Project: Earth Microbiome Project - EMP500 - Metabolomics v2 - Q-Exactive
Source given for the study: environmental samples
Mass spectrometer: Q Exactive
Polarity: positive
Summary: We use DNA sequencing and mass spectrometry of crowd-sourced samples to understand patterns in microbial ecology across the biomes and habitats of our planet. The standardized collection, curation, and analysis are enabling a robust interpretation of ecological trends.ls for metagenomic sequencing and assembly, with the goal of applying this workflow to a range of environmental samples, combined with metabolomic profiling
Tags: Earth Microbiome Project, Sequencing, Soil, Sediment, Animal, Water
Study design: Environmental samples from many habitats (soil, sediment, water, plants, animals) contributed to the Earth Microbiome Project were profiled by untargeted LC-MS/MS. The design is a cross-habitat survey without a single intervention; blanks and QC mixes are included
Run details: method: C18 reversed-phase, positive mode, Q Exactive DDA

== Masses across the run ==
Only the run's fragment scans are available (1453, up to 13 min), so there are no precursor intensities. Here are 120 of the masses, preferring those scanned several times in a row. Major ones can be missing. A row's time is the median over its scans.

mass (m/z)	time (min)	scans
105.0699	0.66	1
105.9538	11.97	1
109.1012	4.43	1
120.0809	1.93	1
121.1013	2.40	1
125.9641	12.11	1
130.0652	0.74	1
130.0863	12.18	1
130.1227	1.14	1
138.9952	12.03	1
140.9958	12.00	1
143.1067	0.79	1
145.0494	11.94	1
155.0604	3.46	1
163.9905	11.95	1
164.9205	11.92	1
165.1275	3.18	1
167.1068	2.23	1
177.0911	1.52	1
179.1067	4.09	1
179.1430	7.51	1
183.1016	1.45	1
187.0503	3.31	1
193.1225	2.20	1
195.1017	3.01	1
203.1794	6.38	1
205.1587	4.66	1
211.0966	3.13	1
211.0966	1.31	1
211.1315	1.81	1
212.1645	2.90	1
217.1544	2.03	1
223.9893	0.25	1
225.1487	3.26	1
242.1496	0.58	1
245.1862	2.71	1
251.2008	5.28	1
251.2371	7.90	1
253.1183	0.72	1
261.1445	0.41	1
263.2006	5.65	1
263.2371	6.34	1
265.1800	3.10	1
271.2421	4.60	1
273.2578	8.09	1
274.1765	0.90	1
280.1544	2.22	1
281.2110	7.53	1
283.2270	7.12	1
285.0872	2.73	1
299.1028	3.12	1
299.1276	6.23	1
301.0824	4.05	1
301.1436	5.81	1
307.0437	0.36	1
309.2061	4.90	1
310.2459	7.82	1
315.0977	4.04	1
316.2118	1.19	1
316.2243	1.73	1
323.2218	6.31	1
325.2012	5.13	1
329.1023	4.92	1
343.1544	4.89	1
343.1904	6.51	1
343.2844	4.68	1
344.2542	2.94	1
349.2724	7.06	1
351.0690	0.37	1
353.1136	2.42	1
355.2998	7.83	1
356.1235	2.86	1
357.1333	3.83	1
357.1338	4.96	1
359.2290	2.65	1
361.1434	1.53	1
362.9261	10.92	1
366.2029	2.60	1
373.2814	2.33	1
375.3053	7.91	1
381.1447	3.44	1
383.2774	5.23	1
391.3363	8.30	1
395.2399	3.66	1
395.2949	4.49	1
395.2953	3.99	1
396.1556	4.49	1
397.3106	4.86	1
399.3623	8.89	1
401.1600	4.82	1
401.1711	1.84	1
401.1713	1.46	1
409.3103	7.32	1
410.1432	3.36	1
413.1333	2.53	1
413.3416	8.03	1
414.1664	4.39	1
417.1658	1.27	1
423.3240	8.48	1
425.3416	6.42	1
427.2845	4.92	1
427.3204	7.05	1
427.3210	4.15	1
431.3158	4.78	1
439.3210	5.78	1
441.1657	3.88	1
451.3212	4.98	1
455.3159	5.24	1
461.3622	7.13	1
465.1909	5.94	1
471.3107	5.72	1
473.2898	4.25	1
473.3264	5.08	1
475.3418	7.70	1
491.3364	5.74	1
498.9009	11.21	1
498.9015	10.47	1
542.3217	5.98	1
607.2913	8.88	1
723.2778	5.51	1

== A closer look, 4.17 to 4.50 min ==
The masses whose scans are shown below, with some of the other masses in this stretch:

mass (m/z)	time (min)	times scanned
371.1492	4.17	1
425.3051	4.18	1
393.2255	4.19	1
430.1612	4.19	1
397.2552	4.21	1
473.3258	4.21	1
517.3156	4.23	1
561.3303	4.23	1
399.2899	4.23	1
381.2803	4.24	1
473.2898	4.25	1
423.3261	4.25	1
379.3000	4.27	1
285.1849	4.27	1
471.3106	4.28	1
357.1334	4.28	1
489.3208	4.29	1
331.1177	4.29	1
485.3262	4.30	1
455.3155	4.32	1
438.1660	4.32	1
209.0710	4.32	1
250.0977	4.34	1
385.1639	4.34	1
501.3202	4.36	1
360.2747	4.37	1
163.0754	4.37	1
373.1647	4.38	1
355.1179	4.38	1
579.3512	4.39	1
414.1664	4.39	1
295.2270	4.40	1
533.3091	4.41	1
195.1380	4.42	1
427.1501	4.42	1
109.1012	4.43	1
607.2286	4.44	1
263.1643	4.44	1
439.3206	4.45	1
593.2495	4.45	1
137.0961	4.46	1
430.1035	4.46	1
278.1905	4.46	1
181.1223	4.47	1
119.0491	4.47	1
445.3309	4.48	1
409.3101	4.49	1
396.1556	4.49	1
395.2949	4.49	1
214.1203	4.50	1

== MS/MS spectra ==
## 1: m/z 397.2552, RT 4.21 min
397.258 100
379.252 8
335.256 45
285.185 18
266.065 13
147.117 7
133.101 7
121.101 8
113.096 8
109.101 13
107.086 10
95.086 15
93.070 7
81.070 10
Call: Low-mass fragments fit 113.096 C7H13O+, 109.101 C8H13+, 107.086 C8H11+, 95.086 C7H11+, 93.070 C7H9+, 81.070 C6H9+. Formula: undetermined. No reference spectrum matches.

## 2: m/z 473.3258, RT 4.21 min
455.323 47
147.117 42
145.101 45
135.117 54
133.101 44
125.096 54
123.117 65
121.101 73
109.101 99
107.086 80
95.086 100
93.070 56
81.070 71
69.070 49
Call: Formula candidates: C29H45O5+, score 0.69. If C29H45O5+: fragment formulas: 125.096 C8H13O+, 123.117 C9H15+, 109.101 C8H13+, 107.086 C8H11+, 95.086 C7H11+, 93.070 C7H9+, 81.070 C6H9+, 69.070 C5H9+. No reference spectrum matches.

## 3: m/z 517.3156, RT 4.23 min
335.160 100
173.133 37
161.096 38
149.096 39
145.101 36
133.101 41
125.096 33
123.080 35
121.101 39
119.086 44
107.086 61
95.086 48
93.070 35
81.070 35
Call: C30H45O7+; most likely C30H44O7 as [M+H]+. No structure assigned. Confidence 0.76.
Assigned peaks: 81.070 = C6H9+; 93.070 = C7H9+; 95.086 = C7H11+; 107.086 = C8H11+; 119.086 = C9H11+; 123.080 = C8H11O+; 125.096 = C8H13O+; 149.096 = C10H13O+; 161.096 = C11H13O+; 173.133 = C13H17+

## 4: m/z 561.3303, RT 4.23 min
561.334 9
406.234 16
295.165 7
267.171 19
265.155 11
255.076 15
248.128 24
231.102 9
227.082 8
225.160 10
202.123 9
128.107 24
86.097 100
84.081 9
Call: C29H45N4O7+; most likely C29H44N4O7 as [M+H]+. No structure assigned. Confidence 0.96.
Assigned peaks: 84.081 = C5H10N+; 86.097 = C5H12N+; 128.107 = C7H14NO+; 202.123 = C13H16NO+; 225.160 = C12H21N2O2+; 227.082 = C13H11N2O2+; 231.102 = C14H15O3+; 248.128 = C14H18NO3+; 255.076 = C14H11N2O3+; 265.155 = C14H21N2O3+; 267.171 = C14H23N2O3+; 295.165 = C15H23N2O4+; 406.234 = C21H32N3O5+; 561.334 = C29H45N4O7+ (precursor)

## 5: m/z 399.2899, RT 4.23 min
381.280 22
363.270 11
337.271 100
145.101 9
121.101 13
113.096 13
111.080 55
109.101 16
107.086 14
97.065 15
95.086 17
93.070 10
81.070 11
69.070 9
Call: Composition C26H39O3+; not identified further. Confidence 0.99.
Assigned peaks: 69.070 = C5H9+; 81.070 = C6H9+; 93.070 = C7H9+; 95.086 = C7H11+; 97.065 = C6H9O+; 107.086 = C8H11+; 109.101 = C8H13+; 111.080 = C7H11O+; 113.096 = C7H13O+

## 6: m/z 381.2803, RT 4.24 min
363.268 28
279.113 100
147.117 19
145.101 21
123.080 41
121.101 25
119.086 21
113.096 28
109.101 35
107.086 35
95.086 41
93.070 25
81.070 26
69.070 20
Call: Tentative composition C26H37O2+. Another ion of the same compound would help confirm this. Confidence 0.59.
Assigned peaks: 69.070 = C5H9+; 81.070 = C6H9+; 93.070 = C7H9+; 95.086 = C7H11+; 107.086 = C8H11+; 109.101 = C8H13+; 113.096 = C7H13O+; 119.086 = C9H11+; 123.080 = C8H11O+; 363.268 = C26H35O+ (H2O lost)

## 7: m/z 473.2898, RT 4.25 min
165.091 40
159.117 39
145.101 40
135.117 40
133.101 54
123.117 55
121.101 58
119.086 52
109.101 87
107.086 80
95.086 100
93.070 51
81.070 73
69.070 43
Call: Composition C28H41O6+; not identified further. This scan alone may not settle the call. Confidence 0.98.
Assigned peaks: 69.070 = C5H9+; 81.070 = C6H9+; 93.070 = C7H9+; 95.086 = C7H11+; 107.086 = C8H11+; 109.101 = C8H13+; 119.086 = C9H11+; 123.117 = C9H15+; 159.117 = C12H15+; 165.091 = C10H13O2+

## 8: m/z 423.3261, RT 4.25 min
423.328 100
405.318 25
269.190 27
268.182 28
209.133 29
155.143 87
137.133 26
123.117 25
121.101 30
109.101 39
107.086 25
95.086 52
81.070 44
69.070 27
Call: C29H43O2+; most likely C29H46O4 as [M+H-2H2O]+. No structure assigned. Confidence 0.82.
Assigned peaks: 69.070 = C5H9+; 81.070 = C6H9+; 95.086 = C7H11+; 107.086 = C8H11+; 109.101 = C8H13+; 123.117 = C9H15+; 137.133 = C10H17+; 155.143 = C10H19O+; 209.133 = C16H17+; 268.182 = C19H24O+•; 269.190 = C19H25O+; 423.328 = C29H43O2+ (precursor)

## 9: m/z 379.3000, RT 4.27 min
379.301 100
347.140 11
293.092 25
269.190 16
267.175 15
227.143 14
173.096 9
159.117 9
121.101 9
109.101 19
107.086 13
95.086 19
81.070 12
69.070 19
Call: Composition C27H39O+; not identified further. Confidence 0.97. Likely class: Steroids and steroid derivatives. This scan alone may not settle the call.
Assigned peaks: 69.070 = C5H9+; 81.070 = C6H9+; 95.086 = C7H11+; 107.086 = C8H11+; 109.101 = C8H13+; 159.117 = C12H15+; 173.096 = C12H13O+; 227.143 = C16H19O+; 267.175 = C19H23O+; 269.190 = C19H25O+; 379.301 = C27H39O+ (precursor)

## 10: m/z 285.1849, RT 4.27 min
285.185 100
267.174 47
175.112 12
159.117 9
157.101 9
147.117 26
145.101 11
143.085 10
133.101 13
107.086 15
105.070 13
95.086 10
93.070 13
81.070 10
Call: Composition C19H25O2+; not identified further. Confidence 1.00.
Assigned peaks: 81.070 = C6H9+; 93.070 = C7H9+; 95.086 = C7H11+; 105.070 = C8H9+; 107.086 = C8H11+; 143.085 = C11H11+; 157.101 = C12H13+; 159.117 = C12H15+; 175.112 = C12H15O+; 267.174 = C19H23O+ (H2O lost); 285.185 = C19H25O2+ (precursor)

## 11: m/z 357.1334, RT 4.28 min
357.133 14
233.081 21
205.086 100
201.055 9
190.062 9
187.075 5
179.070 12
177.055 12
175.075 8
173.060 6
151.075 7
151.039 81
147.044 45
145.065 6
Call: Composition C20H21O6+; not identified further. Confidence 0.98.
Assigned peaks: 145.065 = C10H9O+; 147.044 = C9H7O2+; 151.039 = C8H7O3+; 151.075 = C9H11O2+; 173.060 = C11H9O2+; 175.075 = C11H11O2+; 177.055 = C10H9O3+; 179.070 = C10H11O3+; 187.075 = C12H11O2+; 201.055 = C12H9O3+; 205.086 = C12H13O3+; 233.081 = C13H13O4+; 357.133 = C20H21O6+ (precursor)

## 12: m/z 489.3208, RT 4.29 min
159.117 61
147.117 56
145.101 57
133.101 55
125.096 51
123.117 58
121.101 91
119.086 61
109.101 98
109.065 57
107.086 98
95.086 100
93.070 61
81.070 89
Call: Composition C29H45O6+; not identified further. This scan alone may not settle the call. Confidence 0.93.
Assigned peaks: 81.070 = C6H9+; 93.070 = C7H9+; 95.086 = C7H11+; 107.086 = C8H11+; 109.065 = C7H9O+; 109.101 = C8H13+; 119.086 = C9H11+; 123.117 = C9H15+; 125.096 = C8H13O+; 159.117 = C12H15+

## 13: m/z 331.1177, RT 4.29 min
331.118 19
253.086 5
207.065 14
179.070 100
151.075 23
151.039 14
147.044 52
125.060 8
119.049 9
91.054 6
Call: C18H19O6+; most likely C18H18O6 as [M+H]+. No structure assigned. Confidence 0.98.
Assigned peaks: 91.054 = C7H7+; 119.049 = C8H7O+; 125.060 = C7H9O2+; 147.044 = C9H7O2+; 151.039 = C8H7O3+; 151.075 = C9H11O2+; 179.070 = C10H11O3+; 207.065 = C11H11O4+; 253.086 = C16H13O3+ (C2H6O3 lost); 331.118 = C18H19O6+ (precursor)

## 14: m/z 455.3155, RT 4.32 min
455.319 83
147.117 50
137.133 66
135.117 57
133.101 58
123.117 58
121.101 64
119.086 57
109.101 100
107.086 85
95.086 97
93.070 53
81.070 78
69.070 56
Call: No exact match. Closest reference: enoxolone, CC1(C(=O)O)CCC2(C)CCC3(C)C(=CC(=O)C4C5(C)CCC(O)C(C)(C)C5CCC43C)C2C1 ([M+H-H2O]+ 453.3363), shifted by +1.9793 (+O -CH2). (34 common, 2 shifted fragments) Ion formula C29H43O4+. Treat the relationship as a lead only.
Assigned peaks: 69.070 = C5H9+; 81.070 = C6H9+; 93.070 = C7H9+; 95.086 = C7H11+; 107.086 = C8H11+; 109.101 = C8H13+; 119.086 = C9H11+; 123.117 = C9H15+; 455.319 = C29H43O4+ (precursor)

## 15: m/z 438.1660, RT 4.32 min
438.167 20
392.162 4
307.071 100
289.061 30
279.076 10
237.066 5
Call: C23H24N3O6+; most likely C23H23N3O6 as [M+H]+. No structure assigned. Confidence 0.83.
Assigned peaks: 237.066 = C14H9N2O2+; 279.076 = C16H11N2O3+; 289.061 = C17H9N2O3+; 307.071 = C17H11N2O4+; 438.167 = C23H24N3O6+ (precursor)

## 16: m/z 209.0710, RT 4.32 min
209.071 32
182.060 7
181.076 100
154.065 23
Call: Tentative composition C13H9N2O+. Confidence 0.57.
Assigned peaks: 154.065 = C11H8N+ (C2HNO lost); 181.076 = C12H9N2+ (CO lost); 182.060 = C12H8NO+ (HCN lost); 209.071 = C13H9N2O+ (precursor)

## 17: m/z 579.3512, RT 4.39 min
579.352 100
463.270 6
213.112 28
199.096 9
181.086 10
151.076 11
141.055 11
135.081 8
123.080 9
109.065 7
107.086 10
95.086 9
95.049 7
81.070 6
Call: Low-mass fragments fit 151.076 C9H11O2+, 141.055 C7H9O3+, 135.081 C9H11O+, 123.080 C8H11O+, 109.065 C7H9O+, 107.086 C8H11+, 95.086 C7H11+, 95.049 C6H7O+, 81.070 C6H9+. Formula candidates: C32H51O9+, score 0.24; C30H52NaO9+, score 0.13. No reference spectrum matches.

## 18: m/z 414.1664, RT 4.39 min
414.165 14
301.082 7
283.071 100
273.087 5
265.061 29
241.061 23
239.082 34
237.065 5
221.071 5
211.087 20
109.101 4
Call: C21H24N3O6+; most likely C21H23N3O6 as [M+H]+. No structure assigned. Confidence 0.92.
Structure candidates for C21H23N3O6 [M+H]+, most likely first: CC(C)CC(NC(=O)CC(O)c1nc(C(=O)O)cc2c1[nH]c1ccccc12)C(=O)O (in silico) (0.15); CCC(C)C(NC(=O)CC(O)c1nc(C(=O)O)cc2c1[nH]c1ccccc12)C(=O)O (in silico) (0.03); not listed (0.82)
Assigned peaks: 109.101 = C8H13+; 211.087 = C13H11N2O+; 221.071 = C14H9N2O+; 237.065 = C14H9N2O2+; 239.082 = C14H11N2O2+; 241.061 = C13H9N2O3+; 265.061 = C15H9N2O3+; 273.087 = C14H13N2O4+; 283.071 = C15H11N2O4+; 301.082 = C15H13N2O5+; 414.165 = C21H24N3O6+ (precursor)

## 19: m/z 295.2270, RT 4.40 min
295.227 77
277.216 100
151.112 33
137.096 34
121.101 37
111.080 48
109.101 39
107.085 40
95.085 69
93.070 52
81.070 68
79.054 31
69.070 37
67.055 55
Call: Composition C18H31O3+; not identified further. Confidence 1.00.
Assigned peaks: 67.055 = C5H7+; 69.070 = C5H9+; 79.054 = C6H7+; 81.070 = C6H9+; 93.070 = C7H9+; 95.085 = C7H11+; 107.085 = C8H11+; 109.101 = C8H13+; 111.080 = C7H11O+; 137.096 = C9H13O+; 151.112 = C10H15O+; 277.216 = C18H29O2+ (H2O lost); 295.227 = C18H31O3+ (precursor)

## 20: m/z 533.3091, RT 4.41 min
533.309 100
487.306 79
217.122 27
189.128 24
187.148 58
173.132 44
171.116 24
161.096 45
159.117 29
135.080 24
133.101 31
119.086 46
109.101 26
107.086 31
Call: C30H45O8+; most likely C30H44O8 as [M+H]+. No structure assigned. Confidence 0.86.
Assigned peaks: 107.086 = C8H11+; 109.101 = C8H13+; 119.086 = C9H11+; 135.080 = C9H11O+; 159.117 = C12H15+; 161.096 = C11H13O+; 171.116 = C13H15+; 173.132 = C13H17+; 187.148 = C14H19+; 189.128 = C13H17O+; 217.122 = C14H17O2+; 487.306 = C29H43O6+ (CH2O2 lost); 533.309 = C30H45O8+ (precursor)

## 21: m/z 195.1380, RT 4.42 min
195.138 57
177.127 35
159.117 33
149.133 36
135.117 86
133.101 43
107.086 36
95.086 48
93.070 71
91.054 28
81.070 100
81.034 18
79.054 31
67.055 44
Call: Composition C12H19O2+; not identified further. Confidence 1.00.
Assigned peaks: 67.055 = C5H7+; 79.054 = C6H7+; 81.034 = C5H5O+; 81.070 = C6H9+; 91.054 = C7H7+; 93.070 = C7H9+; 95.086 = C7H11+; 107.086 = C8H11+ (C4H8O2 lost); 149.133 = C11H17+ (CH2O2 lost); 159.117 = C12H15+ (2 H2O lost); 177.127 = C12H17O+ (H2O lost); 195.138 = C12H19O2+ (precursor)

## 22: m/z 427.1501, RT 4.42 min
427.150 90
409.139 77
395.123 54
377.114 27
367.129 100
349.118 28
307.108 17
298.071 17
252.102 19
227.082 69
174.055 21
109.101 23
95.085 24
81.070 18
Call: C22H23N2O7+; most likely C22H22N2O7 as [M+H]+. No structure assigned. Confidence 0.82.
Structure candidates for C22H22N2O7 [M+H]+, most likely first: COC(=O)C12CCC34CC(=O)C5CN(C(=O)CC3O)C4C51c1ccc3c(c1N2)OCO3 (0.10); not listed (0.90)
Assigned peaks: 81.070 = C6H9+; 95.085 = C7H11+; 109.101 = C8H13+; 174.055 = C10H8NO2+; 227.082 = C13H11N2O2+; 252.102 = C16H14NO2+; 298.071 = C16H12NO5+; 307.108 = C18H15N2O3+; 349.118 = C20H17N2O4+ (C2H6O3 lost); 367.129 = C20H19N2O5+ (C2H4O2 lost); 377.114 = C21H17N2O5+; 395.123 = C21H19N2O6+ (CH4O lost); 409.139 = C22H21N2O6+ (H2O lost); 427.150 = C22H23N2O7+ (precursor)

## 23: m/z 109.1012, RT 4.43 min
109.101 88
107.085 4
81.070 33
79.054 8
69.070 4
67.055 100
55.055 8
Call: Composition C8H13+; not identified further. Confidence 1.00.
Assigned peaks: 55.055 = C4H7+ (C4H6 lost); 67.055 = C5H7+ (C3H6 lost); 69.070 = C5H9+ (C3H4 lost); 79.054 = C6H7+ (C2H6 lost); 81.070 = C6H9+ (C2H4 lost); 109.101 = C8H13+ (precursor)

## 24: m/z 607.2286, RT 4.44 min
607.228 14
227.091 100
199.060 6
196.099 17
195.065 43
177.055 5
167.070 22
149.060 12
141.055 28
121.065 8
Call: Low-mass fragments fit 167.070 C9H11O3+, 141.055 C7H9O3+, 121.065 C8H9O+. Formula candidates: C32H35N2O10+, score 0.29. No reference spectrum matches.

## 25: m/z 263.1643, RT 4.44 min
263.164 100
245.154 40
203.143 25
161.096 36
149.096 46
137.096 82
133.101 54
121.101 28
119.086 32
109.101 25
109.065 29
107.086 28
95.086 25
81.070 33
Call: Composition C16H23O3+; not identified further. Confidence 1.00.
Assigned peaks: 81.070 = C6H9+; 95.086 = C7H11+; 107.086 = C8H11+; 109.065 = C7H9O+; 109.101 = C8H13+; 119.086 = C9H11+; 137.096 = C9H13O+; 149.096 = C10H13O+; 161.096 = C11H13O+; 203.143 = C14H19O+ (C2H4O2 lost); 245.154 = C16H21O2+ (H2O lost); 263.164 = C16H23O3+ (precursor)

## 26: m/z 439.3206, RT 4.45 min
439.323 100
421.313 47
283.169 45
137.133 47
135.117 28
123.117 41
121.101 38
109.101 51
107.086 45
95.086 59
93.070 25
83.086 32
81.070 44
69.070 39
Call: Composition C29H43O3+; not identified further. Confidence 0.95.
Assigned peaks: 69.070 = C5H9+; 81.070 = C6H9+; 83.086 = C6H11+; 93.070 = C7H9+; 95.086 = C7H11+; 107.086 = C8H11+; 109.101 = C8H13+; 123.117 = C9H15+; 137.133 = C10H17+; 283.169 = C19H23O2+; 439.323 = C29H43O3+ (precursor)

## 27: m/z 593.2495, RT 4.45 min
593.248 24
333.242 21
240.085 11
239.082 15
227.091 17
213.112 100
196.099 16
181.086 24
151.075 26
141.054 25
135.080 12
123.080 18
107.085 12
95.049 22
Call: C32H37N2O9+; most likely C32H36N2O9 as [M+H]+. No structure assigned. This scan alone may not settle the call. Confidence 0.86.
Structure candidates for C32H36N2O9 [M+H]+, most likely first: COc1cc(C=CC(=O)NCCCCNC(=O)C(=Cc2ccc(O)c(OC)c2)c2cc(OC)c(O)c(OC)c2)ccc1O (in silico) (0.16); not listed (0.84)
Assigned peaks: 95.049 = C6H7O+; 107.085 = C8H11+; 123.080 = C8H11O+; 135.080 = C9H11O+; 141.054 = C7H9O3+; 151.075 = C9H11O2+; 181.086 = C10H13O3+; 196.099 = C13H12N2+•; 213.112 = C11H17O4+; 227.091 = C11H15O5+; 239.082 = C14H11N2O2+; 593.248 = C32H37N2O9+ (precursor)

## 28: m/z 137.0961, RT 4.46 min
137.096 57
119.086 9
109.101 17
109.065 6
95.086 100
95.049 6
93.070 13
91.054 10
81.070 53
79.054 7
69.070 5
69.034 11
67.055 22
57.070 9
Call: Composition C9H13O+; not identified further. Confidence 1.00.
Assigned peaks: 57.070 = C4H9+ (C5H4O lost); 67.055 = C5H7+ (C4H6O lost); 69.034 = C4H5O+ (C5H8 lost); 69.070 = C5H9+ (C4H4O lost); 79.054 = C6H7+ (C3H6O lost); 81.070 = C6H9+ (C3H4O lost); 91.054 = C7H7+ (C2H6O lost); 93.070 = C7H9+ (C2H4O lost); 95.049 = C6H7O+ (C3H6 lost); 95.086 = C7H11+ (C2H2O lost); 109.065 = C7H9O+ (C2H4 lost); 109.101 = C8H13+ (CO lost); 119.086 = C9H11+ (H2O lost); 137.096 = C9H13O+ (precursor)

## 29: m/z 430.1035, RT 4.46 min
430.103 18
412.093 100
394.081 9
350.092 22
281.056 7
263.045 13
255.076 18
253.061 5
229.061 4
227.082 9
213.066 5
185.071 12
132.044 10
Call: Tentative composition C23H16N3O6+. Confidence 0.55.
Assigned peaks: 132.044 = C8H6NO+; 185.071 = C11H9N2O+; 213.066 = C12H9N2O2+; 227.082 = C13H11N2O2+; 229.061 = C12H9N2O3+; 253.061 = C14H9N2O3+; 255.076 = C14H11N2O3+; 281.056 = C15H9N2O4+; 350.092 = C22H12N3O2+ (CH4O4 lost); 394.081 = C23H12N3O4+ (2 H2O lost); 412.093 = C23H14N3O5+ (H2O lost); 430.103 = C23H16N3O6+ (precursor)

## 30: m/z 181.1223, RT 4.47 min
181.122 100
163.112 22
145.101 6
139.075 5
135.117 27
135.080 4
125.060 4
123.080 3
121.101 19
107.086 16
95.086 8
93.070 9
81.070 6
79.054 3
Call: [M+H]+ of Dihydroactinidiolide (C11H16O2); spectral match. CC1(C)CCCC2(C)OC(=O)C=C12.
Assigned peaks: 79.054 = C6H7+; 81.070 = C6H9+; 93.070 = C7H9+ (C4H8O2 lost); 95.086 = C7H11+ (C4H6O2 lost); 107.086 = C8H11+ (C3H6O2 lost); 123.080 = C8H11O+ (C3H6O lost); 125.060 = C7H9O2+ (C4H8 lost); 139.075 = C8H11O2+ (C3H6 lost); 163.112 = C11H15O+ (H2O lost); 181.122 = C11H17O2+ (precursor)

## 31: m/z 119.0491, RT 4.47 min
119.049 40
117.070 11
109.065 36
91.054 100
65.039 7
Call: Composition C8H7O+; not identified further. Confidence 1.00.
Assigned peaks: 65.039 = C5H5+ (C3H2O lost); 91.054 = C7H7+ (CO lost); 119.049 = C8H7O+ (precursor)

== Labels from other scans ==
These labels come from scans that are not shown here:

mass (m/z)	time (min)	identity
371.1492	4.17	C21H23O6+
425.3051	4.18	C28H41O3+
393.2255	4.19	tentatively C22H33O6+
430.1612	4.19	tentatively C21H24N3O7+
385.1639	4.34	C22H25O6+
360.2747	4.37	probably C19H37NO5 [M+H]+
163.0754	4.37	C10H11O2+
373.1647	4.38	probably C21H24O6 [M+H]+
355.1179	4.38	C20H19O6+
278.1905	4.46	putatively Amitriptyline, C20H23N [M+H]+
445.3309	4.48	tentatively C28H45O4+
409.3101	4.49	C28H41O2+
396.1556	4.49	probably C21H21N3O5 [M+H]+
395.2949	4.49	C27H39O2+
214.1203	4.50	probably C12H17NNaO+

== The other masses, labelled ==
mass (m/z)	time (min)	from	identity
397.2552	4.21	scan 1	unlabelled
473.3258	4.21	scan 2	unlabelled
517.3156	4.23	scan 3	probably C30H44O7 [M+H]+
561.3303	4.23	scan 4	probably C29H44N4O7 [M+H]+
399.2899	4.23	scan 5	C26H39O3+
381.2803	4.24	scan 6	tentatively C26H37O2+
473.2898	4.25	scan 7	probably C28H41O6+
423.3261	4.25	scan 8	probably C29H46O4 [M+H-2H2O]+
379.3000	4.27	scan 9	probably C27H39O+
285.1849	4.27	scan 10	C19H25O2+
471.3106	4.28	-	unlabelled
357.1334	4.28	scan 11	C20H21O6+
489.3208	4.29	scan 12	probably C29H45O6+
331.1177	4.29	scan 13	probably C18H18O6 [M+H]+
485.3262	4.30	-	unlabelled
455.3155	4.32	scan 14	C29H43O4+
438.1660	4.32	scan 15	probably C23H23N3O6 [M+H]+
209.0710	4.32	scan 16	tentatively C13H9N2O+
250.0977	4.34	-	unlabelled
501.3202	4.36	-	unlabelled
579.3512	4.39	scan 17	unlabelled
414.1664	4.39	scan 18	probably C21H23N3O6 [M+H]+
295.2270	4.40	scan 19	C18H31O3+
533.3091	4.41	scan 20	probably C30H44O8 [M+H]+
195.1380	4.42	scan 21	C12H19O2+
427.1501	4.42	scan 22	probably C22H22N2O7 [M+H]+
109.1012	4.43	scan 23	C8H13+
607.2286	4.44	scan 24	unlabelled
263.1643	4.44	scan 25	C16H23O3+
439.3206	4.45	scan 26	C29H43O3+
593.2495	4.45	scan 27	probably C32H36N2O9 [M+H]+
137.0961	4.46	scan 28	C9H13O+
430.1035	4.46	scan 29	tentatively C23H16N3O6+
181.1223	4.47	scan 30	putatively Dihydroactinidiolide, C11H16O2 [M+H]+
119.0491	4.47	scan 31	C8H7O+